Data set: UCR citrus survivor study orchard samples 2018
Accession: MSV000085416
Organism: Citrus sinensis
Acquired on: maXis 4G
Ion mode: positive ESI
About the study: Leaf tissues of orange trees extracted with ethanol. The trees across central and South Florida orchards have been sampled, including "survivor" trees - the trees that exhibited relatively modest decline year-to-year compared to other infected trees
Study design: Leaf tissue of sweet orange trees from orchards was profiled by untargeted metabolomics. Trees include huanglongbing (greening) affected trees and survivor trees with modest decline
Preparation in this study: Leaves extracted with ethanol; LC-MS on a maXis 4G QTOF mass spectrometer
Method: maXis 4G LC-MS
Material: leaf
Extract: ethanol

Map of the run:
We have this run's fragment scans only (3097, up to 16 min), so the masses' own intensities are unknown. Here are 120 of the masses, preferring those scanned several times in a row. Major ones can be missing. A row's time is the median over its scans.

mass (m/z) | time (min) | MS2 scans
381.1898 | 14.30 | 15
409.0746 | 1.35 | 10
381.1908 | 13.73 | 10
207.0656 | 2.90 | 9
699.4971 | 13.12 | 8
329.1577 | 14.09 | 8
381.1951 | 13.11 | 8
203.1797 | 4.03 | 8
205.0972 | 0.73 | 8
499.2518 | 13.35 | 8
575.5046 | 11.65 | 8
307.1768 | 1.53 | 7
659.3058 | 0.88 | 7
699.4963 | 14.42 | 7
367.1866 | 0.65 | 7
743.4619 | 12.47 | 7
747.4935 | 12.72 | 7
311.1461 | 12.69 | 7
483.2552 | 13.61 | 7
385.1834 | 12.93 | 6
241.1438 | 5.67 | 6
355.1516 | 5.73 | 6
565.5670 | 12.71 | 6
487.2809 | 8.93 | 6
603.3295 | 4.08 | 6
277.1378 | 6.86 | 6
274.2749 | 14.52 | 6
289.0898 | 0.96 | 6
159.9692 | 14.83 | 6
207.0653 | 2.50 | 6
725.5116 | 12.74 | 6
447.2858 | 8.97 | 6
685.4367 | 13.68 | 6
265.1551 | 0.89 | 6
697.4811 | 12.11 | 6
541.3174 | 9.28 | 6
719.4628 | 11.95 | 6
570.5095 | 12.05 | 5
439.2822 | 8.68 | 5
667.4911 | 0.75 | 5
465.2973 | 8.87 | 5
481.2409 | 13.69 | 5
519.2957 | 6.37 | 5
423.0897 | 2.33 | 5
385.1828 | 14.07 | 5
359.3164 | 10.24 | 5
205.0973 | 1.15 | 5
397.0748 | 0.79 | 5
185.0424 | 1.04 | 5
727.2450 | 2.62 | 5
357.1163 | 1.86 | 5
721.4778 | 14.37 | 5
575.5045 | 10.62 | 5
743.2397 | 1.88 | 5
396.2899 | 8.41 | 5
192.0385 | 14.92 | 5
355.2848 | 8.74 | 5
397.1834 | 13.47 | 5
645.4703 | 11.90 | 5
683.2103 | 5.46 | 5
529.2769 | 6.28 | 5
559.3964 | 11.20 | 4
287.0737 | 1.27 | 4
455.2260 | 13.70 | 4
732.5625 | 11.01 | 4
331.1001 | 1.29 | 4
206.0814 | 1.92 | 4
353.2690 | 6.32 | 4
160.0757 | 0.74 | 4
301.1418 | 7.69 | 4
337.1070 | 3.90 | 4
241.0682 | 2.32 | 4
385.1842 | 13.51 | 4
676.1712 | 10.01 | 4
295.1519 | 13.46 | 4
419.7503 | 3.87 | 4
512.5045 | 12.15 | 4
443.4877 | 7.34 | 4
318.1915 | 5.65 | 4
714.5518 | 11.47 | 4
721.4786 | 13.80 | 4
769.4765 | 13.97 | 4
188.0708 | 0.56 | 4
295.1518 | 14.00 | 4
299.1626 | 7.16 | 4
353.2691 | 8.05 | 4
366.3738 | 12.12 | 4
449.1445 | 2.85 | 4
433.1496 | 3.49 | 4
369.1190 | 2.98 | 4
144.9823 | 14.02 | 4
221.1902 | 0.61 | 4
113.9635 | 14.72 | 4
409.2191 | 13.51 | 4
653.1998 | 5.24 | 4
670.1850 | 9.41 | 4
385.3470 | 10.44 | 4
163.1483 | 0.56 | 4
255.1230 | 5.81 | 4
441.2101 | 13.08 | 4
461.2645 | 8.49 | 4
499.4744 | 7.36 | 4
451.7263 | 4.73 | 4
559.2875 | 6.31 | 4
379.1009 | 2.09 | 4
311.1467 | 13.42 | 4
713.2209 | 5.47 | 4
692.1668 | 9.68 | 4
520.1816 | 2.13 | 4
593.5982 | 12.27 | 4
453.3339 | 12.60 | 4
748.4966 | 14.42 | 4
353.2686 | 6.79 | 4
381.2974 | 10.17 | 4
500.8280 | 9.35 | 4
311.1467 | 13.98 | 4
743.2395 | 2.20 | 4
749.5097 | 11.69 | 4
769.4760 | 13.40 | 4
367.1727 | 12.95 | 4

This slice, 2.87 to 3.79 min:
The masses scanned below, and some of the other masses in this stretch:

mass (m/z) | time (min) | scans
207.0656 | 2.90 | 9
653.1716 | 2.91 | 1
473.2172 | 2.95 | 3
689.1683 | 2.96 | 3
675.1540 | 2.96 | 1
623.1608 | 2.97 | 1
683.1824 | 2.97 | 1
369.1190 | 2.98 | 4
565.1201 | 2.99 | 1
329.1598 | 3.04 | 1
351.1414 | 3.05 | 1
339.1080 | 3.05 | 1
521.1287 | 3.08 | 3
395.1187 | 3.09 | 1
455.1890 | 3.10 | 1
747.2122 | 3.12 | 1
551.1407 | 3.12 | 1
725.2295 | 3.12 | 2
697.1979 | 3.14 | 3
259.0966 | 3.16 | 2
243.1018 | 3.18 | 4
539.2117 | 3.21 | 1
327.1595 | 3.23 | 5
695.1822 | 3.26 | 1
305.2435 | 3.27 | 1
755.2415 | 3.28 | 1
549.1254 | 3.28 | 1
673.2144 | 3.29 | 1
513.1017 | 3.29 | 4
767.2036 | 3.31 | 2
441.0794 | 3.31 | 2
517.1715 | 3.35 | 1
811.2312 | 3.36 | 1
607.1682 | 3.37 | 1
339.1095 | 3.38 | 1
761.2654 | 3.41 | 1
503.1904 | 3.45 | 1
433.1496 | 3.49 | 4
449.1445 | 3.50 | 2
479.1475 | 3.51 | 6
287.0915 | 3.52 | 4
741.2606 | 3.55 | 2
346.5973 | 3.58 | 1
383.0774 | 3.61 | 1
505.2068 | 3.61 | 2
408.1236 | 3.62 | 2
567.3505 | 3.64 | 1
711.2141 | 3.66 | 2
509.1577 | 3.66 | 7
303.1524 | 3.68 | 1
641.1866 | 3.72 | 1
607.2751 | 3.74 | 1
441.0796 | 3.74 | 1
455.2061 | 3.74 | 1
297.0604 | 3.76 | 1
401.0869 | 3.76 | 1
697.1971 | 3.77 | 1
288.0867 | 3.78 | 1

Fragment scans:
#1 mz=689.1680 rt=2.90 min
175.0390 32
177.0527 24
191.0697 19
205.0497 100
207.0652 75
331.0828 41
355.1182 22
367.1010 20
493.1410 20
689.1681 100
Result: Ion formula probably C30H34NaO17+.
Peaks:
689.1681 precursor
355.1182 C20H19O6+
207.0652 C11H11O4+
205.0497 C11H9O4+
191.0697 C11H11O3+
177.0527 C8H10NaO3+
175.0390 C10H7O3+

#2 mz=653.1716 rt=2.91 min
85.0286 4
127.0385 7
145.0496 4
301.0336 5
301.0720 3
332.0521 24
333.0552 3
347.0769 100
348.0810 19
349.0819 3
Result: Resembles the [M+H]+ spectrum of Spinacetin 3-gentiobioside (COc1cc(-c2oc3cc(O)c(OC)c(O)c3c(=O)c2OC2OC(COC3OC(CO)C(O)C(O)C3O)C(O)C(O)C2O)ccc1O, m/z 671.1818); the precursor differs by -H2O. That gives C29H33O17+. Probably water lost: an anhydro form, or an in-source dehydration ion of the same compound; the site is not known. The scaffold is a hypothesis.
Peaks:
347.0769 C17H15O8+
332.0521 C16H12O8+•
145.0496 C6H9O4+
127.0385 C6H7O3+
85.0286 C4H5O2+

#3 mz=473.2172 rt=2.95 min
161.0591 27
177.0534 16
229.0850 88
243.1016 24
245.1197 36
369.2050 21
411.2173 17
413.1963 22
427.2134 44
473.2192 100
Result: Composition C26H33O8+; not identified further.
Peaks:
473.2192 precursor
427.2134 C25H31O6+
413.1963 C24H29O6+
411.2173 C25H31O5+
369.2050 C23H29O4+
243.1016 C15H15O3+
229.0850 C14H13O3+
161.0591 C10H9O2+
Structure candidates for C26H32O8 [M+H]+, most likely first:
CC1(C)OC2CC(=O)OCC23C1CC(O)C1(C)C3CCC2(C)C(c3ccoc3)OC(=O)C3OC321 (0.15)
deoxylimonoic acid, CC1=C2CC(=O)OC(c3ccoc3)C2(C)CCC1C12COC(=O)CC1OC(C)(C)C2CC(=O)O (0.07)
Isoobacunoic acid, CC1(C)OC(CC(=O)O)C2(C)C1CC(=O)C1(C)C2CCC2(C)C(c3ccoc3)OC(=O)C3OC321 (0.04)
not listed (0.74)

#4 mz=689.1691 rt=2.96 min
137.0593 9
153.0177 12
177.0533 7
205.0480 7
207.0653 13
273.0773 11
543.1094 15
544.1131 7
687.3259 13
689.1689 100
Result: Composition C30H34NaO17+; not identified further.
Peaks:
689.1689 precursor
543.1094 C24H24NaO13+
207.0653 C11H11O4+
205.0480 C9H10NaO4+
153.0177 C7H5O4+
137.0593 C8H9O2+

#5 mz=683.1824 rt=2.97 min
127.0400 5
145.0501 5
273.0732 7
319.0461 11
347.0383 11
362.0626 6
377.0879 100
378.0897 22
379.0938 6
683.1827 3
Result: C30H35O18+; most likely C30H34O18 as [M+H]+. No structure assigned.
Peaks:
683.1827 precursor
377.0879 C18H17O9+
347.0383 C16H11O9+
319.0461 C15H11O8+
145.0501 C6H9O4+

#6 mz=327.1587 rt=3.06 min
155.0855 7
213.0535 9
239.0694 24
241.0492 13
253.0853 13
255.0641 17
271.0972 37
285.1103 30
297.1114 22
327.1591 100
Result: C20H23O4+; most likely C20H22O4 as [M+H]+. No structure assigned.
Peaks:
327.1591 precursor
297.1114 C18H17O4+
271.0972 C16H15O4+
255.0641 C15H11O4+
253.0853 C16H13O3+
241.0492 C14H9O4+
239.0694 C15H11O3+
155.0855 C12H11+
Structure candidates for C20H22O4 [M+H]+, most likely first:
Dentatin, C=CC(C)(C)c1c2c(c(OC)c3ccc(=O)oc13)C=CC(C)(C)O2 (0.29)
C=CC(C)(C)c1c(OC)c2c(c3ccc(=O)oc13)OC(C)(C)C=C2 (0.17)
not listed (0.54)

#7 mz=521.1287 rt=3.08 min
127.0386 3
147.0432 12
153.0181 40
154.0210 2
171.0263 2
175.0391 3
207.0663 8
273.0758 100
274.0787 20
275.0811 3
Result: Composition C24H25O13+; not identified further. Class: Flavonoids.
Peaks:
273.0758 C15H13O5+
153.0181 C7H5O4+
147.0432 C9H7O2+

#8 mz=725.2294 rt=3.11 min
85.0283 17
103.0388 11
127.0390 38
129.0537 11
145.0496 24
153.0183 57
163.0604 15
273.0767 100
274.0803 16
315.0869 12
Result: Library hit: Melitidin; C33H40O18; [M+H]+; CC1OC(OC2C(Oc3cc(O)c4c(c3)OC(c3ccc(O)cc3)CC4=O)OC(COC(=O)CC(C)(O)CC(=O)O)C(O)C2O)C(O)C(O)C1O. Stereochemistry is not determined.
Peaks:
315.0869 C17H15O6+
273.0767 C15H13O5+
163.0604 C6H11O5+
153.0183 C7H5O4+
145.0496 C6H9O4+
129.0537 C6H9O3+
127.0390 C6H7O3+
103.0388 C4H7O3+
85.0283 C4H5O2+

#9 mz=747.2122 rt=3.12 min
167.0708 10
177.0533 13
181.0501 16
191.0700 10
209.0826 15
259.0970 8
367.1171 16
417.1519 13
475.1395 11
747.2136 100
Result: Elutes with scan 8, and together they fit one molecule, C33H40O18, as [M+H]+ there and [M+Na]+ here. So this ion is probably C33H40NaO18+.
Peaks:
747.2136 precursor
417.1519 C20H26NaO8+
367.1171 C21H19O6+
259.0970 C15H15O4+
191.0700 C11H11O3+
181.0501 C9H9O4+
167.0708 C9H11O3+

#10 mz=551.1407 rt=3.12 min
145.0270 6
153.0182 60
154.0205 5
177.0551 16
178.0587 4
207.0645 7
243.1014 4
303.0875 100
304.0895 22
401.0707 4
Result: C25H27O14+; most likely C25H26O14 as [M+H]+. No structure assigned. Class: Flavonoids.
Peaks:
401.0707 C16H17O12+
303.0875 C16H15O6+
207.0645 C11H11O4+
177.0551 C10H9O3+
153.0182 C7H5O4+
Structure candidates for C25H26O14 [M+H]+, most likely first:
COc1ccc(C2CC(=O)c3c(O)cc(OC4OC(COC(=O)CC(=O)O)C(O)C(O)C4O)cc3O2)cc1O (in silico) (0.19)
not listed (0.81)

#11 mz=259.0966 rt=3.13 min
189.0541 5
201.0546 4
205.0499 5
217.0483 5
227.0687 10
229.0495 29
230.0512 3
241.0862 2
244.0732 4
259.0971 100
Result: C15H15O4+; most likely C15H14O4 as [M+H]+. No structure assigned. Class: Coumarins and derivatives.
Peaks:
259.0971 precursor
244.0732 C14H12O4+•
241.0862 C15H13O3+
229.0495 C13H9O4+
205.0499 C11H9O4+
201.0546 C12H9O3+
189.0541 C11H9O3+
Structure candidates for C15H14O4 [M+H]+, most likely first:
Xanthoxyletin, COc1c2c(cc3oc(=O)ccc13)OC(C)(C)C=C2 (0.24)
5-Methoxyseselin, COc1cc2c(c3oc(=O)ccc13)C=CC(C)(C)O2 (0.07)
not listed (0.69)

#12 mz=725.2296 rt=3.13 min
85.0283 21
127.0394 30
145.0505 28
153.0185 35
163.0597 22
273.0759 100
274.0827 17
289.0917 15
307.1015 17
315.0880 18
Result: C33H40O18, [M+H]+: Melitidin or an isomer (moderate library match). CC1OC(OC2C(Oc3cc(O)c4c(c3)OC(c3ccc(O)cc3)CC4=O)OC(COC(=O)CC(C)(O)CC(=O)O)C(O)C2O)C(O)C(O)C1O.
Peaks:
307.1015 C12H19O9+
289.0917 C12H17O8+
274.0827 C15H14O5+•
273.0759 C15H13O5+
163.0597 C6H11O5+
153.0185 C7H5O4+
145.0505 C6H9O4+
127.0394 C6H7O3+
85.0283 C4H5O2+

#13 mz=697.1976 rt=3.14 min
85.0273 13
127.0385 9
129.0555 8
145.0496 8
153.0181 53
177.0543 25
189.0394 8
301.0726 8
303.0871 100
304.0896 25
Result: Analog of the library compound (COc1cc(C2CC(=O)c3c(O)cc(OC4OC(COC(=O)CC(C)(O)CC(=O)O)C(O)C(O)C4OC4OC(C)C(O)C(O)C4O)cc3O2)ccc1O); mass difference -58.0419, -C3H6O. So [M+H]+ of C31H36O18. The link is tentative.
Peaks:
303.0871 C16H15O6+
177.0543 C10H9O3+
153.0181 C7H5O4+
145.0496 C6H9O4+
129.0555 C6H9O3+
127.0385 C6H7O3+

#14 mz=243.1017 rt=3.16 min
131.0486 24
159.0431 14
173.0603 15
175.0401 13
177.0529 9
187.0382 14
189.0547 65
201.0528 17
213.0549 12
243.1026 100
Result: Composition C15H15O3+; not identified further. Class: Coumarins and derivatives.
Peaks:
243.1026 precursor
213.0549 C13H9O3+
189.0547 C11H9O3+
187.0382 C11H7O3+
173.0603 C11H9O2+
159.0431 C10H7O2+
131.0486 C9H7O+

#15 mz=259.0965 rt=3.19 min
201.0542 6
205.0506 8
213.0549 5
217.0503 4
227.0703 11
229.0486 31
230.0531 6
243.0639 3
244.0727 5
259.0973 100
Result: Composition C15H15O4+; not identified further.
Peaks:
259.0973 precursor
244.0727 C14H12O4+•
229.0486 C13H9O4+
227.0703 C14H11O3+
217.0503 C12H9O4+
213.0549 C13H9O3+
201.0542 C12H9O3+

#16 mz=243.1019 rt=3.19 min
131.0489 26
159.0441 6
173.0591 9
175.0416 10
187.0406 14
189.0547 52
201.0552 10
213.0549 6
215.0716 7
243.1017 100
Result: Composition C15H15O3+; not identified further. Class: Coumarins and derivatives.
Peaks:
243.1017 precursor
213.0549 C13H9O3+
201.0552 C12H9O3+
189.0547 C11H9O3+
173.0591 C11H9O2+
159.0441 C10H7O2+
131.0489 C9H7O+

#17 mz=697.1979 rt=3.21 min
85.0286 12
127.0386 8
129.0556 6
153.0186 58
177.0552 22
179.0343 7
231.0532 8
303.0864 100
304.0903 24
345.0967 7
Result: Level 3: related to the [M+H]+ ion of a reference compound, COc1cc(C2CC(=O)c3c(O)cc(OC4OC(COC(=O)CC(C)(O)CC(=O)O)C(O)C(O)C4OC4OC(C)C(O)C(O)C4O)cc3O2)ccc1O, with -C3H6O (-58.0419 Da). Formula C31H36O18, [M+H]+. The formula is firmer than the structure.
Peaks:
345.0967 C18H17O7+
303.0864 C16H15O6+
179.0343 C9H7O4+
177.0552 C10H9O3+
153.0186 C7H5O4+
129.0556 C6H9O3+
127.0386 C6H7O3+
85.0286 C4H5O2+

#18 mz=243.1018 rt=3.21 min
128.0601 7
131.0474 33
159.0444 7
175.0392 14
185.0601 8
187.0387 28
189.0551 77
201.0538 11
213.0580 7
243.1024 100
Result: Composition C15H15O3+; not identified further. Class: Coumarins and derivatives.
Peaks:
243.1024 precursor
201.0538 C12H9O3+
189.0551 C11H9O3+
187.0387 C11H7O3+
185.0601 C12H9O2+
175.0392 C10H7O3+
159.0444 C10H7O2+

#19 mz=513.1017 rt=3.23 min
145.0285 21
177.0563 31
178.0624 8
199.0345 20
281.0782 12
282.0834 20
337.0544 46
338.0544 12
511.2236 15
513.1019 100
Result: C23H22NaO12+; most likely C23H22O12 as [M+Na]+. No structure assigned.
Peaks:
513.1019 precursor
281.0782 C15H14NaO4+
145.0285 C9H5O2+

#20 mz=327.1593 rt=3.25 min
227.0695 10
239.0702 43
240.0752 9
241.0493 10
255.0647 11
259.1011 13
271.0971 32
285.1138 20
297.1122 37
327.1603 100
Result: C20H23O4+; most likely C20H22O4 as [M+H]+. No structure assigned.
Peaks:
327.1603 precursor
297.1122 C18H17O4+
271.0971 C16H15O4+
255.0647 C15H11O4+
241.0493 C14H9O4+
239.0702 C15H11O3+
227.0695 C14H11O3+
Structure candidates for C20H22O4 [M+H]+, most likely first:
Dentatin, C=CC(C)(C)c1c2c(c(OC)c3ccc(=O)oc13)C=CC(C)(C)O2 (0.29)
C=CC(C)(C)c1c(OC)c2c(c3ccc(=O)oc13)OC(C)(C)C=C2 (0.17)
not listed (0.54)

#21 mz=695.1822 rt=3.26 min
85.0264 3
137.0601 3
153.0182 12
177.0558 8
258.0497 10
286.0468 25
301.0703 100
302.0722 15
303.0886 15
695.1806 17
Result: Composition C31H35O18+; not identified further. Class: Flavonoids.
Peaks:
695.1806 precursor
301.0703 C16H13O6+
286.0468 C15H10O6+•
153.0182 C7H5O4+

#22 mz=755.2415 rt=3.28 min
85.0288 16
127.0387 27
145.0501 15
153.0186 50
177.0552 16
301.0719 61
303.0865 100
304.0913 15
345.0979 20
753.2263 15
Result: Level 3: C34H42O19 | [M+H]+ | COc1cc(C2CC(=O)c3c(O)cc(OC4OC(COC(=O)CC(C)(O)CC(=O)O)C(O)C(O)C4OC4OC(C)C(O)C(O)C4O)cc3O2)ccc1O or isomer. Belongs to Phenylpropanoids and polyketides > Flavonoids.
Peaks:
345.0979 C18H17O7+
303.0865 C16H15O6+
177.0552 C10H9O3+
153.0186 C7H5O4+
145.0501 C6H9O4+
127.0387 C6H7O3+
85.0288 C4H5O2+

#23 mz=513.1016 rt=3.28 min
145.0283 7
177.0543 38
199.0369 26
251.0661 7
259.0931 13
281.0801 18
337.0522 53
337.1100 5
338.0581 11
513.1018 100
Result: C23H22NaO12+; most likely C23H22O12 as [M+Na]+. No structure assigned.
Peaks:
513.1018 precursor
337.0522 C13H14NaO9+
281.0801 C17H13O4+
259.0931 C13H16NaO4+
199.0369 C10H8NaO3+
177.0543 C10H9O3+
145.0283 C9H5O2+

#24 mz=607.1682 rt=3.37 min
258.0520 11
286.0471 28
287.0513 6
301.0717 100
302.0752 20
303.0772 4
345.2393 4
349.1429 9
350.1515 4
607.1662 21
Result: C28H31O15+; most likely C28H30O15 as [M+H]+. No structure assigned.
Peaks:
607.1662 precursor
349.1429 C22H21O4+
301.0717 C16H13O6+
286.0471 C15H10O6+•
258.0520 C14H10O5+•

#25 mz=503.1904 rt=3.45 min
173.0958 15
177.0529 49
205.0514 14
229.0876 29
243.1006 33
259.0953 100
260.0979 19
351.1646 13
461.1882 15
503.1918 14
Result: Ion formula probably C26H31O10+. A better scan would help confirm this.

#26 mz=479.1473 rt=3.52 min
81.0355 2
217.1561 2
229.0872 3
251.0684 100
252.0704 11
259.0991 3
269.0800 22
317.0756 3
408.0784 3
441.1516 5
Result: Composition C28H24NaO6+; not identified further. Class: Coumarins and derivatives.
Peaks:
269.0800 C16H13O4+
251.0684 C14H12NaO3+

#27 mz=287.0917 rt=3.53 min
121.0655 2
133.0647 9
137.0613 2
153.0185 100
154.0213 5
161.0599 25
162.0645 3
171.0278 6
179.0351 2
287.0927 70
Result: [M+H]+ of isosakuranetin (C16H14O5); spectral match. COc1ccc(C2CC(=O)c3c(O)cc(O)cc3O2)cc1. Belongs to Phenylpropanoids and polyketides > Flavonoids.
Peaks:
287.0927 precursor
171.0278 C7H7O5+
161.0599 C10H9O2+
153.0185 C7H5O4+
133.0647 C9H9O+
121.0655 C8H9O+

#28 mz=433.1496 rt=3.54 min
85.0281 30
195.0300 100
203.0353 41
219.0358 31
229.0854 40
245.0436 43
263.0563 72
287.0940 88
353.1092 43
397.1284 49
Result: Ion formula probably C22H25O9+. A better scan would help confirm this.

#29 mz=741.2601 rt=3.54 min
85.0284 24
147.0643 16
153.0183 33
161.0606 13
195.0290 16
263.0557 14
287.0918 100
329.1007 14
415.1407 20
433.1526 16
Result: C34H45O18+; most likely C34H44O18 as [M+H]+. No structure assigned. Class: Flavonoids.
Peaks:
329.1007 C18H17O6+
287.0918 C16H15O5+
263.0557 C13H11O6+
195.0290 C9H7O5+
161.0606 C10H9O2+
153.0183 C7H5O4+
147.0643 C6H11O4+
85.0284 C4H5O2+

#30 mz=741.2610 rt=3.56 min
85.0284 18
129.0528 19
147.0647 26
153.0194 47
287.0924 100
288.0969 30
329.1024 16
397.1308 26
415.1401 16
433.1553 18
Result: C34H45O18+; most likely C34H44O18 as [M+H]+. No structure assigned. Class: Flavonoids.
Peaks:
433.1553 C15H29O14+
415.1401 C22H23O8+
329.1024 C18H17O6+
287.0924 C16H15O5+
147.0647 C6H11O4+
85.0284 C4H5O2+

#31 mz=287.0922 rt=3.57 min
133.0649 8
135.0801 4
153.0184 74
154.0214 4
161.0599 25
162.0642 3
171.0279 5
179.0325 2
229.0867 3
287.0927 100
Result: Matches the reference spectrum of isosakuranetin. Formula C16H14O5, ion [M+H]+, structure COc1ccc(C2CC(=O)c3c(O)cc(O)cc3O2)cc1. Stereochemistry is not determined.
Peaks:
287.0927 precursor
171.0279 C7H7O5+
161.0599 C10H9O2+
153.0184 C7H5O4+
135.0801 C9H11O+
133.0649 C9H9O+

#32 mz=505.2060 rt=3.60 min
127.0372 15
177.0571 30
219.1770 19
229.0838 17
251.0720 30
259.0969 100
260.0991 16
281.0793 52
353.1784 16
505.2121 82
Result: Not annotated.

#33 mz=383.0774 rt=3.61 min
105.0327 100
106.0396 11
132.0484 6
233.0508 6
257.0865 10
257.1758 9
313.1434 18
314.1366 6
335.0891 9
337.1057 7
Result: Ion formula probably C20H15O8+. A better scan would help confirm this.
Peaks:
105.0327 C7H5O+
Structure candidates for C20H14O8 [M+H]+, most likely first:
(3,8-diacetyloxy-2-oxochromen-4-yl) benzoate, CC(=O)Oc1c(OC(=O)c2ccccc2)c2cccc(OC(C)=O)c2oc1=O (0.12)
(4,8-diacetyloxy-2-oxochromen-3-yl) benzoate, CC(=O)Oc1c(OC(=O)c2ccccc2)c(=O)oc2c(OC(C)=O)cccc12 (0.11)
(4,5-diacetyloxy-2-oxochromen-3-yl) benzoate, CC(=O)Oc1cccc2oc(=O)c(OC(=O)c3ccccc3)c(OC(C)=O)c12 (0.08)
(3,7-diacetyloxy-2-oxochromen-4-yl) benzoate, CC(=O)Oc1ccc2c(OC(=O)c3ccccc3)c(OC(C)=O)c(=O)oc2c1 (0.06)
(3,5-diacetyloxy-2-oxochromen-4-yl) benzoate, CC(=O)Oc1c(OC(=O)c2ccccc2)c2c(OC(C)=O)cccc2oc1=O (0.06)
not listed (0.57)

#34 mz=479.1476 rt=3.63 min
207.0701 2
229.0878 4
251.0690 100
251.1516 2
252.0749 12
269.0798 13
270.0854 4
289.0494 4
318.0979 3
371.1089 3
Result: Composition C28H24NaO6+; not identified further. Class: Coumarins and derivatives.
Peaks:
269.0798 C16H13O4+
251.0690 C14H12NaO3+

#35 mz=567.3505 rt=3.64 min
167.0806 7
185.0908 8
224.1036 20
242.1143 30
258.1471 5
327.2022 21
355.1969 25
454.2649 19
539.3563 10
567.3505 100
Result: C27H47N6O7+; most likely C27H46N6O7 as [M+H]+. No structure assigned. Class: Carboxylic acids and derivatives.
Peaks:
567.3505 precursor
539.3563 C26H47N6O6+
454.2649 C21H36N5O6+
355.1969 C16H27N4O5+
327.2022 C15H27N4O4+
242.1143 C10H16N3O4+
224.1036 C10H14N3O3+
185.0908 C6H11N5O2+•
167.0806 C8H11N2O2+
Structure candidates for C27H46N6O7 [M+H]+, most likely first:
Cyclo(glycylleucylvalylleucylprolylseryl), CC(C)CC1N=C(O)C(C(C)C)N=C(O)C(CC(C)C)N=C(O)CN=C(O)C(CO)N=C(O)C2CCCN2C1=O (0.09)
CCC(C)C1NC(=O)CNC(=O)C(CO)NC(=O)C2CCCN2C(=O)C(C(C)CC)NC(=O)C(C(C)C)NC1=O (in silico) (0.06)
not listed (0.85)

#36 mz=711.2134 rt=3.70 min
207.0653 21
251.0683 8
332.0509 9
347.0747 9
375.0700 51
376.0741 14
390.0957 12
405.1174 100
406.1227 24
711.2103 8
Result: C32H39O18+; most likely C32H38O18 as [M+H]+. No structure assigned.
Peaks:
711.2103 precursor
405.1174 C20H21O9+
390.0957 C19H18O9+•
375.0700 C18H15O9+
347.0747 C17H15O8+
207.0653 C11H11O4+

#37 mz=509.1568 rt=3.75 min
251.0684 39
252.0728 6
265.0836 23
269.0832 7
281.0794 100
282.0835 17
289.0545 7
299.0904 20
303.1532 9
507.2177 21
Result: Reads as metal adduct ion.

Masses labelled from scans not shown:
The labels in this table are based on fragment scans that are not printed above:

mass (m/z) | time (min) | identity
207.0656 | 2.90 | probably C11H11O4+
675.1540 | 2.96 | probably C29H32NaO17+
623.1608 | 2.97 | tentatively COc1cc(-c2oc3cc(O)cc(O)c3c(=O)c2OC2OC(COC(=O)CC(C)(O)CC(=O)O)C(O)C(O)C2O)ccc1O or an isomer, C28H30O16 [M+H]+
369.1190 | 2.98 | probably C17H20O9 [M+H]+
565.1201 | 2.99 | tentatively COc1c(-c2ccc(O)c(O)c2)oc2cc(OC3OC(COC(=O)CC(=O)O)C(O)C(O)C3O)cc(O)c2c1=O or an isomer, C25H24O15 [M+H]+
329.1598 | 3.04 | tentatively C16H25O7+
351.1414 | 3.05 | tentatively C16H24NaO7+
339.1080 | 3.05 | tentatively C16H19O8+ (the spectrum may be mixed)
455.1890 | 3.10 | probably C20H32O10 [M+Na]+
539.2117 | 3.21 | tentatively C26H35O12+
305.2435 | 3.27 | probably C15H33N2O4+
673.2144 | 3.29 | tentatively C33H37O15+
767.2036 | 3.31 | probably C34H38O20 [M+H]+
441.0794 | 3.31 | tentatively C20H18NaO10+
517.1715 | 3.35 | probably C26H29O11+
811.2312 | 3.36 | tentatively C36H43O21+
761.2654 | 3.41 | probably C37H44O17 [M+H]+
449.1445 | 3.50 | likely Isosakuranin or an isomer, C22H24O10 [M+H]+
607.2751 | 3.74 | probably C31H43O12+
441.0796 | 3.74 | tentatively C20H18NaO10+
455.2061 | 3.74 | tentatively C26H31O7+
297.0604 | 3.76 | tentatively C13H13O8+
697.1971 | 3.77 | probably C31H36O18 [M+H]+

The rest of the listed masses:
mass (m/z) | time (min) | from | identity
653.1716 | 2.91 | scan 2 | C29H33O17+
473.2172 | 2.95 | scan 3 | C26H33O8+
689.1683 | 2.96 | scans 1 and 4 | tentatively C30H34NaO17+
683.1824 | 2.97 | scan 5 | probably C30H34O18 [M+H]+
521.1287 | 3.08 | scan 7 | C24H25O13+
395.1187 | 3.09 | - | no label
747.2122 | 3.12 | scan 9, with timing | probably [M+Na]+ of the molecule that gives 725.2295 (putatively Melitidin or an isomer)
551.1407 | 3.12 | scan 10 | probably C25H26O14 [M+H]+
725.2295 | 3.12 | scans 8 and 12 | putatively Melitidin or an isomer, C33H40O18 [M+H]+
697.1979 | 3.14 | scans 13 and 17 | probably C31H36O18 [M+H]+
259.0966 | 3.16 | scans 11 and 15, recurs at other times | probably C15H14O4 [M+H]+ (perhaps background, or a peak's tail)
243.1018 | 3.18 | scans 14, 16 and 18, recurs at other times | C15H15O3+ (perhaps background, or a peak's tail)
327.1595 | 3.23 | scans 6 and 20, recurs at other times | probably C20H22O4 [M+H]+ (perhaps background, or a peak's tail)
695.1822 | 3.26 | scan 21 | C31H35O18+
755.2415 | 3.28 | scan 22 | tentatively COc1cc(C2CC(=O)c3c(O)cc(OC4OC(COC(=O)CC(C)(O)CC(=O)O)C(O)C(O)C4OC4OC(C)C(O)C(O)C4O)cc3O2)ccc1O or an isomer, C34H42O19 [M+H]+
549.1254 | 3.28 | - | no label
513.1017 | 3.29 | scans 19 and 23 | probably C23H22O12 [M+Na]+
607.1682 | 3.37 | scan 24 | probably C28H30O15 [M+H]+
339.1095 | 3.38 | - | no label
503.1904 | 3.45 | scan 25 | tentatively C26H31O10+
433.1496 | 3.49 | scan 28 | tentatively C22H25O9+
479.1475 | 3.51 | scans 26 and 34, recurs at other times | C28H24NaO6+ (perhaps background, or a peak's tail)
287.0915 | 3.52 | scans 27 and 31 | putatively isosakuranetin, C16H14O5 [M+H]+
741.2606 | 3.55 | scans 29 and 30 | probably C34H44O18 [M+H]+
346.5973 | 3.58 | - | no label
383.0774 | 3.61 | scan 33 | tentatively C20H15O8+
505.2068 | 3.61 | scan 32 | no label
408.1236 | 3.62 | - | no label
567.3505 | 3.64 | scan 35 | probably C27H46N6O7 [M+H]+
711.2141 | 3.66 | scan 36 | probably C32H38O18 [M+H]+
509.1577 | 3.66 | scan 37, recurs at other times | probably a metal adduct ion (perhaps background, or a peak's tail)
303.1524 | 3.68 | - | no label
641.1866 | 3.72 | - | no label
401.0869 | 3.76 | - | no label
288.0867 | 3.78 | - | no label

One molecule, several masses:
- At 3.12 min, 2 masses probably come from one molecule, putatively Melitidin or an isomer (C33H40O18): 725.2295 [M+H]+ and 747.2122 [M+Na]+.